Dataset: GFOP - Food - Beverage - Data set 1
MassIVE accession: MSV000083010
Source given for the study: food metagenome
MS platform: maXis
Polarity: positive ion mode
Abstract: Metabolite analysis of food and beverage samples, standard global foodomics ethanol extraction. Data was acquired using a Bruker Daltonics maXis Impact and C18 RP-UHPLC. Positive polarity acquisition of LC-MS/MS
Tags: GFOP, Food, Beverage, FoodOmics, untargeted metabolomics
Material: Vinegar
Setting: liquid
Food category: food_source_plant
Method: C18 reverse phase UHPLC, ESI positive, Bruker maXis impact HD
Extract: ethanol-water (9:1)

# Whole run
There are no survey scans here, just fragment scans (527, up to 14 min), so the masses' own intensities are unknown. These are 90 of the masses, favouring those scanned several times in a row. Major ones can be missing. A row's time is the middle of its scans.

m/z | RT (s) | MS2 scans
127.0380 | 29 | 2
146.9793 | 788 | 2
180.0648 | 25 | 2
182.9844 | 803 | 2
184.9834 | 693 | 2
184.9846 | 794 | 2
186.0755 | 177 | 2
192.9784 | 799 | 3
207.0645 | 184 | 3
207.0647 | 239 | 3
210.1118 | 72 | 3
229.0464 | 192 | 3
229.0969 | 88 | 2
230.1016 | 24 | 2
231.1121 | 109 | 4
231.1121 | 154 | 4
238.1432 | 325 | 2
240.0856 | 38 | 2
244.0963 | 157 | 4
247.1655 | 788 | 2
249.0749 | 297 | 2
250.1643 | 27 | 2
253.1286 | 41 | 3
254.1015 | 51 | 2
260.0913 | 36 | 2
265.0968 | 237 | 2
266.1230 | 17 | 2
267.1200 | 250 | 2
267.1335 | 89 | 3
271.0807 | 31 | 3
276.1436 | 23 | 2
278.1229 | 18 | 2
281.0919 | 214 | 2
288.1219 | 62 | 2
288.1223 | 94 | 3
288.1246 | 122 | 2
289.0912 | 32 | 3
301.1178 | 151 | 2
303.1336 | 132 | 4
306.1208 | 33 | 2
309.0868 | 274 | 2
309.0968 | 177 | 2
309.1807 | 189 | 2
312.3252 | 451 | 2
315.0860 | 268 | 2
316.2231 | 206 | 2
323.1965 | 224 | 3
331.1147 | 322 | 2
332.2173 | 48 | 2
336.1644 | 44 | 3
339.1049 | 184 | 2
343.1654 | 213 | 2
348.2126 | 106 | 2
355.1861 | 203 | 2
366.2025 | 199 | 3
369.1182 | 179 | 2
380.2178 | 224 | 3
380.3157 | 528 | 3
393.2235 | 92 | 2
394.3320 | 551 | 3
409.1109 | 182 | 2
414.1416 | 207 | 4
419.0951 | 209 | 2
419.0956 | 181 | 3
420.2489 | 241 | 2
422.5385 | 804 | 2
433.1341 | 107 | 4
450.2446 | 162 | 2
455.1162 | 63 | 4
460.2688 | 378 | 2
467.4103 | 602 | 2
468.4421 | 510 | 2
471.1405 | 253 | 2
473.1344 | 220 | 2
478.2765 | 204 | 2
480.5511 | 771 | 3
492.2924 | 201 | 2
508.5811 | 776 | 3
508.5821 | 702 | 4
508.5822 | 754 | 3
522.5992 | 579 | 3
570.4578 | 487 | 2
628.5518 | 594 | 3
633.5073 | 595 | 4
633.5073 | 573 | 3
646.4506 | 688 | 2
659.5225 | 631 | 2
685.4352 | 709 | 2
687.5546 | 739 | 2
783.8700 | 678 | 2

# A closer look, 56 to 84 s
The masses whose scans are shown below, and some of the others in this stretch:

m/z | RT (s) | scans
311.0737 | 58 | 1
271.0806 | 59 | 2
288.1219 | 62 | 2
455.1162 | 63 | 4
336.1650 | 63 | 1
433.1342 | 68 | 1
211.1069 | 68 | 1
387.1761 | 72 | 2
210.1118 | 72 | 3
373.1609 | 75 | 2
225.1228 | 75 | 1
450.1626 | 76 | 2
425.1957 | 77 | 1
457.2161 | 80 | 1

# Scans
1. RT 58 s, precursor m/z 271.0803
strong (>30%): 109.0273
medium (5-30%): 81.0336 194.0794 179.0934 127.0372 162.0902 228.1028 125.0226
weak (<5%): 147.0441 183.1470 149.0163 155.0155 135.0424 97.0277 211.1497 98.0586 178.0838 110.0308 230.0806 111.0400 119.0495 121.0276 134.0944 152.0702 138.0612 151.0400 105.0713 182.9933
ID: Ion formula probably C12H15O7+. Estimated probability 0.51.
Peak assignments:
  81.0336 C5H5O+
  97.0277 C5H5O2+
  109.0273 C6H5O2+
  125.0226 C6H5O3+
  127.0372 C6H7O3+
  135.0424 C8H7O2+
  147.0441 C9H7O2+

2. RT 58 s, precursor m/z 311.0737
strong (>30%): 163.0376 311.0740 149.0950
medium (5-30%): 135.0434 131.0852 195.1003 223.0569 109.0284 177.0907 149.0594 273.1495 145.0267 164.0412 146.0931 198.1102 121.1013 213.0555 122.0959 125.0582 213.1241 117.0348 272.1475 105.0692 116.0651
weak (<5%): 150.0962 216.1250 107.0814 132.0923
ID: Fragments with one fitting formula: 131.0852 C10H11+, 121.1013 C9H13+, 105.0692 C8H9+.

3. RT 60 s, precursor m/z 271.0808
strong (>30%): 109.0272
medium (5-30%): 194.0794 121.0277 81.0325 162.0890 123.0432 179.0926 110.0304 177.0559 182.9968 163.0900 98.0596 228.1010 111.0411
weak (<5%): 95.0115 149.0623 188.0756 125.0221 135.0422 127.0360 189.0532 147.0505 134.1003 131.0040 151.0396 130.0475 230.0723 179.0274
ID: Ion formula probably C12H15O7+. Estimated probability 0.51.
Peak assignments:
  81.0325 C5H5O+
  95.0115 C5H3O2+
  109.0272 C6H5O2+
  121.0277 C7H5O2+
  123.0432 C7H7O2+
  125.0221 C6H5O3+
  135.0422 C8H7O2+
  189.0532 C11H9O3+

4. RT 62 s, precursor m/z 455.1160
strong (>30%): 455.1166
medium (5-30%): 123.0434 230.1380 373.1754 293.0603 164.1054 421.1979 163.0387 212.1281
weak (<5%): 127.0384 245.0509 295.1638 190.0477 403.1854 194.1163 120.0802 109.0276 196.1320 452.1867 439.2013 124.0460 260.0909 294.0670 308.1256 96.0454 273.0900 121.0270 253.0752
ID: Losses from the precursor: C6H10O5 to 293.0603. Fragments with one fitting formula: 120.0802 C8H10N+.

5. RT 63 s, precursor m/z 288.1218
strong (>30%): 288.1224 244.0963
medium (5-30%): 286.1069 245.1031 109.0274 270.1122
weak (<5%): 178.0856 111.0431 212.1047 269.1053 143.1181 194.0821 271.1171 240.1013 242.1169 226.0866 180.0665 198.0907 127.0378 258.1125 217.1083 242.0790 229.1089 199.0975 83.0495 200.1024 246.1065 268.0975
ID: C16H18NO4+; most likely C16H17NO4 as [M+H]+. No structure assigned. A better scan would help confirm this. Estimated probability 0.85.
Peak assignments:
  109.0274 C6H5O2+
  111.0431 C6H7O2+
  127.0378 C6H7O3+
  178.0856 C10H12NO2+
  198.0907 C13H12NO+ loss of C3H6O3
  212.1047 C14H14NO+ loss of C2H4O3
  226.0866 C14H12NO2+ loss of C2H6O2
  240.1013 C15H14NO2+ loss of CH4O2
  242.1169 C15H16NO2+ loss of CH2O2
  244.0963 C14H14NO3+ loss of C2H4O
  258.1125 C15H16NO3+ loss of CH2O
  270.1122 C16H16NO3+ loss of H2O
  288.1224 C16H18NO4+ (precursor)

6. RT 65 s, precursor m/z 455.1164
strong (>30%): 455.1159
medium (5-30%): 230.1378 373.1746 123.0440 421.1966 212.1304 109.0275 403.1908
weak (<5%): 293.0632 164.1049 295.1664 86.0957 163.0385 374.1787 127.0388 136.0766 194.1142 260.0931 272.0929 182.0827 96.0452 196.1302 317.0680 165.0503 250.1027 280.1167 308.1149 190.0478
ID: Losses from the precursor: C6H10O5 to 293.0632. Fragments with one fitting formula: 96.0452 C5H6NO+, 86.0957 C5H12N+. Commonly read as 86.0957 (leucine or isoleucine immonium), though other structures fit.

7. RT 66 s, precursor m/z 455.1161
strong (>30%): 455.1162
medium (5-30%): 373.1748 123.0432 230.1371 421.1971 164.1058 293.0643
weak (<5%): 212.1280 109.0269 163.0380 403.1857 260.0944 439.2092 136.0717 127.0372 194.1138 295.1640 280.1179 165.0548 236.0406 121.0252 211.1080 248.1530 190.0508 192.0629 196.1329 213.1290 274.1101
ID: Ion formula probably C18H24NaO12+. A better scan would help confirm this.

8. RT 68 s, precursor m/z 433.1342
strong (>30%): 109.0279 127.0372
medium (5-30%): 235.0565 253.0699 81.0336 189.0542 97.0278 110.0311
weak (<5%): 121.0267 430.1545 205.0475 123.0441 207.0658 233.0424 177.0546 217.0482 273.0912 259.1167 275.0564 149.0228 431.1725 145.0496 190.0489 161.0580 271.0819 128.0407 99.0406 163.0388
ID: Ion formula probably C18H25O12+. Estimated probability 0.77.
Peak assignments:
  81.0336 C5H5O+
  97.0278 C5H5O2+
  109.0279 C6H5O2+
  121.0267 C7H5O2+
  123.0441 C7H7O2+
  127.0372 C6H7O3+
  177.0546 C10H9O3+
  189.0542 C11H9O3+
  205.0475 C11H9O4+
  207.0658 C11H11O4+
  217.0482 C12H9O4+
  233.0424 C12H9O5+
  253.0699 C12H13O6+

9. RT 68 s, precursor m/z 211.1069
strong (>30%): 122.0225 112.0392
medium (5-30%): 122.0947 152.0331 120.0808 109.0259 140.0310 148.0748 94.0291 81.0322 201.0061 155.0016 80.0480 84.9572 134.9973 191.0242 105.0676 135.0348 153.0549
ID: C10H15N2O3+; most likely C10H14N2O3 as [M+H]+. No structure assigned. Estimated probability 0.73.
Peak assignments:
  80.0480 C5H6N+
  81.0322 C5H5O+
  94.0291 C5H4NO+
  112.0392 C5H6NO2+ loss of C5H9NO
  120.0808 C8H10N+ loss of C2H5NO3
  122.0225 C6H4NO2+ loss of C4H11NO
  122.0947 C8H12N+ loss of C2H3NO3
  148.0748 C9H10NO+ loss of CH5NO2
  152.0331 C7H6NO3+ loss of C3H9N
  153.0549 C8H9O3+ loss of C2H6N2

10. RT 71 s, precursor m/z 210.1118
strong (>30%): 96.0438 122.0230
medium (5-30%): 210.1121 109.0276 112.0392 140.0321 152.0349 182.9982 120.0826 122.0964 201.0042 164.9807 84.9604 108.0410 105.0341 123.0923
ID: C11H16NO3+; most likely C11H15NO3 as [M+H]+. No structure assigned. Estimated probability 0.88.
Peak assignments:
  96.0438 C5H6NO+
  105.0341 C7H5O+
  109.0276 C6H5O2+
  112.0392 C5H6NO2+ loss of C6H10O
  122.0230 C6H4NO2+ loss of C5H12O
  122.0964 C8H12N+ loss of C3H4O3
  152.0349 C7H6NO3+ loss of C4H10
  210.1121 C11H16NO3+ (precursor)

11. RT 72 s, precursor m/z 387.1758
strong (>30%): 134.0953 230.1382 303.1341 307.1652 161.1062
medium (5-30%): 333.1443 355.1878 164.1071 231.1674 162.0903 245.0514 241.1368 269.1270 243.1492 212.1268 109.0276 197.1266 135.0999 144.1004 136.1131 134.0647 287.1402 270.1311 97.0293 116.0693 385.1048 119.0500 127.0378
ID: Candidate ion formulas, none certain: C17H27N2O8+ 0.30. Losses from the precursor: 3 H2O to 333.1443. Fragments with one fitting formula: 164.1071 C10H14NO+, 116.0693 C5H10NO2+, 97.0293 C5H5O2+.

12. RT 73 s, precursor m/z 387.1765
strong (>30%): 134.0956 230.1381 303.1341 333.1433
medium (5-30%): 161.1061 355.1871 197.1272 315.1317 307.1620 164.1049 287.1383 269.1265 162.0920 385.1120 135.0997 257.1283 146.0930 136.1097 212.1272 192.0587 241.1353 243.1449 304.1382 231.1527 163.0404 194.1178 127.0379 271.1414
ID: Candidate ion formulas, none certain: C17H27N2O8+ 0.19. Losses from the precursor: 3 H2O to 333.1433. Fragments with one fitting formula: 134.0956 C9H12N+.

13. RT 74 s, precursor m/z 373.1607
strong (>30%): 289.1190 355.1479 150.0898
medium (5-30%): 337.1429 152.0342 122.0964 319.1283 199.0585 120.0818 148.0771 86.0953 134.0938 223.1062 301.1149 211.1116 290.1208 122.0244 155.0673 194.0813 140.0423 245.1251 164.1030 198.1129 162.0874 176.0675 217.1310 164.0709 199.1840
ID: Ion formula probably C16H25N2O8+. Another ion of the same compound would help confirm this. Estimated probability 0.55.
Peak assignments:
  86.0953 C5H12N+
  122.0244 C6H4NO2+
  122.0964 C8H12N+
  150.0898 C9H12NO+
  152.0342 C7H6NO3+
  164.0709 C9H10NO2+
  194.0813 C10H12NO3+
  198.1129 C10H16NO3+
  199.0585 C9H11O5+
  211.1116 C15H15O+
  217.1310 C13H17N2O+
  223.1062 C11H15N2O3+
  289.1190 C15H17N2O4+
  301.1149 C16H17N2O4+
  319.1283 C16H19N2O5+ loss of 3 H2O
  355.1479 C16H23N2O7+ loss of H2O

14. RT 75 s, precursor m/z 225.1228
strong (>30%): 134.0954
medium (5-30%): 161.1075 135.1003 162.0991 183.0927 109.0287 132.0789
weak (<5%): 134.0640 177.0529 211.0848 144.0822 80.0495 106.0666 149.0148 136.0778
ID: Ion formula probably C11H17N2O3+. Estimated probability 0.63.
Peak assignments:
  109.0287 C6H5O2+
  132.0789 C9H10N+ loss of C2H7NO3
  134.0954 C9H12N+ loss of C2H5NO3
  161.1075 C10H13N2+ loss of CH2O2 + H2O

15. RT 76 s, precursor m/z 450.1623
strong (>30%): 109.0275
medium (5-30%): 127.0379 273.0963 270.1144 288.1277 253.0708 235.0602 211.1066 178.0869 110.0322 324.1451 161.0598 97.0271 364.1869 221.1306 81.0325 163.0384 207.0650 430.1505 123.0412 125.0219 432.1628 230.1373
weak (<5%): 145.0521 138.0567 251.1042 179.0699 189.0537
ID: No annotation.

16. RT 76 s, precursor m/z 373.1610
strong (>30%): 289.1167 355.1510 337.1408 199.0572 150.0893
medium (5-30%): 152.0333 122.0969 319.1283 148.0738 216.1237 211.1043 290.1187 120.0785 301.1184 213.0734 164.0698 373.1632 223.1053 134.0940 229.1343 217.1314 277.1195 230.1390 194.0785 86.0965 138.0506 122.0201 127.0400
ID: Ion formula probably C16H25N2O8+. Another ion of the same compound would help confirm this. Estimated probability 0.57.
Peak assignments:
  86.0965 C5H12N+
  122.0969 C8H12N+
  148.0738 C9H10NO+
  150.0893 C9H12NO+
  152.0333 C7H6NO3+
  164.0698 C9H10NO2+
  213.0734 C10H13O5+
  216.1237 C10H18NO4+
  217.1314 C13H17N2O+
  223.1053 C11H15N2O3+
  229.1343 C14H17N2O+
  230.1390 C11H20NO4+
  289.1167 C15H17N2O4+
  301.1184 C16H17N2O4+
  319.1283 C16H19N2O5+ loss of 3 H2O
  355.1510 C16H23N2O7+ loss of H2O
  373.1632 C16H25N2O8+ (precursor)

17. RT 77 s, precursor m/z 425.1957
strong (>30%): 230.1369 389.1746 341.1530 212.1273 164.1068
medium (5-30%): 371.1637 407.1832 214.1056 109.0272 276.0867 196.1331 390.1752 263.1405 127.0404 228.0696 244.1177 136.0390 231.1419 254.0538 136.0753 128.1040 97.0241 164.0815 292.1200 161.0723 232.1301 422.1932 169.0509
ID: C17H33N2O8S+; most likely C17H32N2O8S as [M+H]+. No structure assigned. Estimated probability 0.91.
Candidates for C17H32N2O8S [M+H]+, with the chance of each:
  CSCCC(NC(=O)C(CC(C)C)NCC(=O)C(O)C(O)C(O)CO)C(=O)O (in silico), p=9%
  CCC(C)C(NCC(=O)C(O)C(O)C(O)CO)C(=O)NC(CCSC)C(=O)O (in silico), p=3%
  not listed, p=88%
Peak assignments:
  109.0272 C6H5O2+
  136.0390 C7H6NO2+
  136.0753 C8H10NO+
  161.0723 C6H13N2OS+
  164.1068 C10H14NO+
  169.0509 C5H13O4S+
  196.1331 C11H18NO2+
  212.1273 C11H18NO3+
  214.1056 C10H16NO4+
  230.1369 C11H20NO4+
  244.1177 C11H18NO5+
  263.1405 C11H23N2O3S+
  276.0867 C11H18NO5S+
  292.1200 C12H22NO5S+
  341.1530 C16H25N2O4S+
  371.1637 C17H27N2O5S+ loss of 3 H2O
  389.1746 C17H29N2O6S+ loss of 2 H2O
  407.1832 C17H31N2O7S+ loss of H2O

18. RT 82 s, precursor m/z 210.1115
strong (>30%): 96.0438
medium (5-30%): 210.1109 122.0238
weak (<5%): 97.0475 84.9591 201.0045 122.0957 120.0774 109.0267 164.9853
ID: Ion formula probably C11H16NO3+. Estimated probability 0.58.
Candidates for C11H15NO3 [M+H]+, with the chance of each:
  6-(4-oxo-1-pyridinyl)hexanoic acid, O=C(O)CCCCCn1ccc(=O)cc1, p=11%
  6-pyridin-3-yloxyhexanoic acid, O=C(O)CCCCCOc1cccnc1, p=5%
  not listed, p=84%
Peak assignments:
  96.0438 C5H6NO+
  122.0238 C6H4NO2+ loss of C5H12O
  210.1109 C11H16NO3+ (precursor)

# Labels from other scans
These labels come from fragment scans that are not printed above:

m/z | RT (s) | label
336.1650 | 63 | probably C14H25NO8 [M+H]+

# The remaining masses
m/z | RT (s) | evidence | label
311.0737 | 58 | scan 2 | unlabelled
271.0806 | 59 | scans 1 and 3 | tentatively C12H15O7+
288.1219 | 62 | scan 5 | probably C16H17NO4 [M+H]+
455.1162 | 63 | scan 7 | tentatively C18H24NaO12+
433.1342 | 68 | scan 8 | tentatively C18H25O12+
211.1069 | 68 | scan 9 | probably C10H14N2O3 [M+H]+
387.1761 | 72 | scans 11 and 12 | unlabelled
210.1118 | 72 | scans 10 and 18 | probably C11H15NO3 [M+H]+
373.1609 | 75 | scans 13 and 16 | tentatively C16H25N2O8+
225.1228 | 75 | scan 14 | tentatively C11H17N2O3+
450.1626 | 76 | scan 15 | unlabelled
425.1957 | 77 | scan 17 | probably C17H32N2O8S [M+H]+
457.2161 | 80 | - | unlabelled